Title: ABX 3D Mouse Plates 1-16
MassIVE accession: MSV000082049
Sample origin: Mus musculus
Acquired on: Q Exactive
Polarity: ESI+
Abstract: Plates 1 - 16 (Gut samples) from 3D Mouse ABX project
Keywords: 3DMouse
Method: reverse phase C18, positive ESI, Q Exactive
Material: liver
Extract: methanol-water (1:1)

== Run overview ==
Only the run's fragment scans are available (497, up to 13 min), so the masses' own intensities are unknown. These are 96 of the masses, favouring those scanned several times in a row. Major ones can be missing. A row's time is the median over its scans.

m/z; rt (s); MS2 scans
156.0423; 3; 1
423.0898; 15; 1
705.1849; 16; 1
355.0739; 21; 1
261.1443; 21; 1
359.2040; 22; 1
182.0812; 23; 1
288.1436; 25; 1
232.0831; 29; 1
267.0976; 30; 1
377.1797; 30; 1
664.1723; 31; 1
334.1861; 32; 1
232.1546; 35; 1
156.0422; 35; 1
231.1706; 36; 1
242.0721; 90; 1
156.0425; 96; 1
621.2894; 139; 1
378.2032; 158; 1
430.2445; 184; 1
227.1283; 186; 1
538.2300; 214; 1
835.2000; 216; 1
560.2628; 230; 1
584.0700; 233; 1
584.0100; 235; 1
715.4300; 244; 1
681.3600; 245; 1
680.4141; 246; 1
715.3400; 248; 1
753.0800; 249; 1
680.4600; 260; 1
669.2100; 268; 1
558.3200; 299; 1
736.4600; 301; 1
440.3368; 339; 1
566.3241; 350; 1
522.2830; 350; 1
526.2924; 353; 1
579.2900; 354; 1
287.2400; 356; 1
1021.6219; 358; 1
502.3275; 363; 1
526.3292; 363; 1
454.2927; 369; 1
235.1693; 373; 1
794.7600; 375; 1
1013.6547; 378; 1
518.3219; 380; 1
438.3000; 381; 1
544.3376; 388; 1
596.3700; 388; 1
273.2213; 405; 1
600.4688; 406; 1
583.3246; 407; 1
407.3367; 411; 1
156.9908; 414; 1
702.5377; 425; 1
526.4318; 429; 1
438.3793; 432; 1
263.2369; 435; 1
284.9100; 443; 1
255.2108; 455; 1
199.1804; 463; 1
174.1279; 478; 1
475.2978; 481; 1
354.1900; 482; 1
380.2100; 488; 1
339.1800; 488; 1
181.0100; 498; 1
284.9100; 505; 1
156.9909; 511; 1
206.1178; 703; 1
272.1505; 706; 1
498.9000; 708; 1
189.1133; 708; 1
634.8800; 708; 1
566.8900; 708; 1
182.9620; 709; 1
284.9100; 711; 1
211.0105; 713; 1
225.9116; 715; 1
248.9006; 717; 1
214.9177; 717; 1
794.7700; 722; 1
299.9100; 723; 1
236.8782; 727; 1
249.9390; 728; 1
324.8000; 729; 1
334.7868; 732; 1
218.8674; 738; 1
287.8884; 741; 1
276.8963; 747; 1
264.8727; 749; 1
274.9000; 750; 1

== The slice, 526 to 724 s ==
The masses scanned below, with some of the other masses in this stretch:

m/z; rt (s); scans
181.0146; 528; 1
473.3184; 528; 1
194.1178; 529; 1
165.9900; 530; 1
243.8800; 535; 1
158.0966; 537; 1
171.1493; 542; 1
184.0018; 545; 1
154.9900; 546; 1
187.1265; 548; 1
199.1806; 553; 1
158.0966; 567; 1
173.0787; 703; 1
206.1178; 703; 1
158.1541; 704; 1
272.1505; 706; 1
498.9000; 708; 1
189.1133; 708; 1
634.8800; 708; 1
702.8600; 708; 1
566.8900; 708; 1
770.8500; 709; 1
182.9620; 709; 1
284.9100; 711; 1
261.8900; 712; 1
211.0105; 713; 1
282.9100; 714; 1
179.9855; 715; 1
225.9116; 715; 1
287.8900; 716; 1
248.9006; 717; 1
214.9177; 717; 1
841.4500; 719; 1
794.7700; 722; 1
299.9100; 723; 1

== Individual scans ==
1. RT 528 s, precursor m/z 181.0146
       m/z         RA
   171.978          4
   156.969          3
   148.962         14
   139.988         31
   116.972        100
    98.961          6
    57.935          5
Likely inorganic or metal-containing ion. Estimated probability 0.80.

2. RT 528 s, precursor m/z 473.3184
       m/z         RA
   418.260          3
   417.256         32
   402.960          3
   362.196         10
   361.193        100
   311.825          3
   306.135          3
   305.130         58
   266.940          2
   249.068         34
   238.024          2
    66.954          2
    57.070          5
C29H46O3P+; most likely C29H45O3P as [M+H]+. No structure assigned. Estimated probability 0.94.
Structure candidates for C29H45O3P [M+H]+, most likely first:
CC(C)(C)c1ccc(OP(C)(=O)Oc2ccc(C(C)(C)C)cc2C(C)(C)C)c(C(C)(C)C)c1: 0.25
bis(2,4-ditert-butylphenyl) methyl phosphite, COP(Oc1ccc(C(C)(C)C)cc1C(C)(C)C)Oc1ccc(C(C)(C)C)cc1C(C)(C)C: 0.14
Cc1cc(C(C)(C)C)c(OP(O)Oc2ccc(C(C)(C)C)cc2C(C)(C)C)c(C(C)(C)C)c1: 0.11
other: 0.50
Peak assignments:
57.070 = C4H9+
249.068 = C13H14O3P+
305.130 = C17H22O3P+
361.193 = C21H30O3P+
417.256 = C25H38O3P+ (C4H8 lost)

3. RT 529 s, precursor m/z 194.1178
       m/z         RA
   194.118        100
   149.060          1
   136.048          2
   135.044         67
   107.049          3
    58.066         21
Tentatively (4-carboxyphenyl)methyl-trimethylazanium, C[N+](C)(C)Cc1ccc(C(=O)O)cc1 (C11H16NO2, [M]+). Estimated probability 0.58.
Structure candidates for C11H16NO2 [M]+, most likely first:
(4-carboxyphenyl)methyl-trimethylazanium, C[N+](C)(C)Cc1ccc(C(=O)O)cc1: 0.58
(3-carboxyphenyl)methyl-trimethylazanium, C[N+](C)(C)Cc1cccc(C(=O)O)c1: 0.06
other: 0.36
Peak assignments:
58.066 = C3H8N+
135.044 = C8H7O2+ (C3H9N lost)
194.118 = C11H16NO2+ (precursor)

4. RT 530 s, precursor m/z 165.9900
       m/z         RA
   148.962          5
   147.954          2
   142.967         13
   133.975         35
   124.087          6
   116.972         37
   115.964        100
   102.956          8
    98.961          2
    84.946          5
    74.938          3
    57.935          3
Likely inorganic or metal-containing ion. Estimated probability 0.80.

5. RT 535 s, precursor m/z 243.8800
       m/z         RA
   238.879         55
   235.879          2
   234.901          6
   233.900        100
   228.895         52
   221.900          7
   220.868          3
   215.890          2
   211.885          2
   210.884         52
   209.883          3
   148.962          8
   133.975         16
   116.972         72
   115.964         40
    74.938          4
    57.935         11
Likely inorganic or metal-containing ion. Estimated probability 0.80.

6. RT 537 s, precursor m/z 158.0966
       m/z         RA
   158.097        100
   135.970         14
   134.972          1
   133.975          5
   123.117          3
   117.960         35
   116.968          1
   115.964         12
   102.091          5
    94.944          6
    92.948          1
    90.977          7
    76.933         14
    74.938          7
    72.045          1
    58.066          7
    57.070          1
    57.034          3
Likely inorganic or metal-containing ion. Estimated probability 0.80.

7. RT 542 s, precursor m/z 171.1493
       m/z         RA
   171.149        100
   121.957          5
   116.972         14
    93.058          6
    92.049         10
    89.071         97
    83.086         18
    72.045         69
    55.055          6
Tentatively 3-Cyclohexyl-1,1-dimethylurea, CN(C)C(=O)NC1CCCCC1 (C9H18N2O, [M+H]+). Estimated probability 0.58.
Structure candidates for C9H18N2O [M+H]+, most likely first:
3-Cyclohexyl-1,1-dimethylurea, CN(C)C(=O)NC1CCCCC1: 0.58
other: 0.42
Peak assignments:
55.055 = C4H7+
72.045 = C3H6NO+ (C6H13N lost)
83.086 = C6H11+ (C3H8N2O lost)
89.071 = C3H9N2O+ (C6H10 lost)
92.049 = C6H6N+
171.149 = C9H19N2O+ (precursor)

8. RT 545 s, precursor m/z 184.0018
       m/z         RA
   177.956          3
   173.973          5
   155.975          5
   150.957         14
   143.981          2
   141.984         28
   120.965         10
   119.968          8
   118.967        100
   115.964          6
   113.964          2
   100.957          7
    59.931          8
Likely inorganic or metal-containing ion. Estimated probability 0.80.

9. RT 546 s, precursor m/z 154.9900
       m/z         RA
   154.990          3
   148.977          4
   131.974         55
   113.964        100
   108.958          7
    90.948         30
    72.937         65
Likely inorganic or metal-containing ion. Estimated probability 0.80.

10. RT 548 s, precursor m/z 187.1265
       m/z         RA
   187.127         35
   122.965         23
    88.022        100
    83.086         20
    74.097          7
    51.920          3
Tentatively 3-cyclohexyl-1,1-dimethylthiourea, CN(C)C(=S)NC1CCCCC1 (C9H18N2S, [M+H]+). Estimated probability 0.62.
Structure candidates for C9H18N2S [M+H]+, most likely first:
3-cyclohexyl-1,1-dimethylthiourea, CN(C)C(=S)NC1CCCCC1: 0.62
other: 0.38
Peak assignments:
74.097 = C4H12N+
83.086 = C6H11+
88.022 = C3H6NS+ (C6H13N lost)
187.127 = C9H19N2S+ (precursor)

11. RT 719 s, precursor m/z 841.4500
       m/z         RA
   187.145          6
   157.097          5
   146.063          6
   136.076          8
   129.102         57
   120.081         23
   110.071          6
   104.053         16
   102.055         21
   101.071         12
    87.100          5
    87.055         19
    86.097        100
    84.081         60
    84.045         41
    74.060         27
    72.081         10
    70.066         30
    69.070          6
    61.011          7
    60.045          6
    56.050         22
By mass alone: 157.097 C7H13N2O2+, 136.076 C8H10NO+, 129.102 C6H13N2O+, 120.081 C8H10N+, 110.071 C5H8N3+, 102.055 C4H8NO2+, 101.071 C4H9N2O+, 87.055 C3H7N2O+, 86.097 C5H12N+, 84.081 C5H10N+, 84.045 C4H6NO+, 74.060 C3H8NO+, 72.081 C4H10N+, 70.066 C4H8N+, 69.070 C5H9+, 60.045 C2H6NO+, 56.050 C3H6N+. Commonly read as 120.081 (phenylalanine immonium), 86.097 (leucine or isoleucine immonium), 84.081 (lysine or pipecolate immonium), though other structures fit.

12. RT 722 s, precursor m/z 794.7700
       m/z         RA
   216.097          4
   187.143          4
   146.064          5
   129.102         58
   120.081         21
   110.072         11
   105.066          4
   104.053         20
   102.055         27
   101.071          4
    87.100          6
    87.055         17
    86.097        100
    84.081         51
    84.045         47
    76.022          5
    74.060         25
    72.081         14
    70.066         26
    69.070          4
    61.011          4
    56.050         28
By mass alone: 129.102 C6H13N2O+, 120.081 C8H10N+, 110.072 C5H8N3+, 102.055 C4H8NO2+, 87.055 C3H7N2O+, 86.097 C5H12N+, 84.081 C5H10N+, 84.045 C4H6NO+, 74.060 C3H8NO+, 72.081 C4H10N+, 70.066 C4H8N+, 56.050 C3H6N+. Commonly read as 120.081 (phenylalanine immonium), 86.097 (leucine or isoleucine immonium), 84.081 (lysine or pipecolate immonium), though other structures fit.

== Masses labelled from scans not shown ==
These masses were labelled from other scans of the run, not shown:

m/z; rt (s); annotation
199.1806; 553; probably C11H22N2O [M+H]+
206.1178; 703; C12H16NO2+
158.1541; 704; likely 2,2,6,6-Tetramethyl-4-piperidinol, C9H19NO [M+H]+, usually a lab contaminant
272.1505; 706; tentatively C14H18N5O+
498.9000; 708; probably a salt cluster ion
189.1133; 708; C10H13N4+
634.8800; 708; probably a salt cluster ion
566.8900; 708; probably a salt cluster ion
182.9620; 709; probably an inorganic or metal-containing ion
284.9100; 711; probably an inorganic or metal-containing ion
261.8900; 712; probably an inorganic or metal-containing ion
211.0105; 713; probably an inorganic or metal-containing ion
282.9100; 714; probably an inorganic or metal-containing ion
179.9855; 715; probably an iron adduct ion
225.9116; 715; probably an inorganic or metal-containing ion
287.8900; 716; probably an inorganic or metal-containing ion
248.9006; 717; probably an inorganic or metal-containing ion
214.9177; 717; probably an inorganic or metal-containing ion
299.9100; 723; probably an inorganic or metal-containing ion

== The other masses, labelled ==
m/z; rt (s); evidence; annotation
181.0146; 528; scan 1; probably an inorganic or metal-containing ion
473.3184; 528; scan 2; probably C29H45O3P [M+H]+
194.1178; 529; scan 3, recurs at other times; tentatively (4-carboxyphenyl)methyl-trimethylazanium, C11H16NO2 [M]+, usually a lab contaminant (perhaps background, or a peak's tail)
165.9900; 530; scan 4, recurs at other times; probably an inorganic or metal-containing ion (perhaps background, or a peak's tail)
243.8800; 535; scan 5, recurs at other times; probably an inorganic or metal-containing ion (perhaps background, or a peak's tail)
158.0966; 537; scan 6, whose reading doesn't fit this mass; no label
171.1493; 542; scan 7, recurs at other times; tentatively 3-Cyclohexyl-1,1-dimethylurea, C9H18N2O [M+H]+ (perhaps background, or a peak's tail)
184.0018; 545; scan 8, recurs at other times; probably an inorganic or metal-containing ion (perhaps background, or a peak's tail)
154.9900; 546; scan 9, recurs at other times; probably an inorganic or metal-containing ion (perhaps background, or a peak's tail)
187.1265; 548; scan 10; tentatively 3-cyclohexyl-1,1-dimethylthiourea, C9H18N2S [M+H]+
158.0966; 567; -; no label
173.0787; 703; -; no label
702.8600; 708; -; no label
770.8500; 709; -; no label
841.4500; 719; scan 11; no label
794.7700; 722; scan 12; no label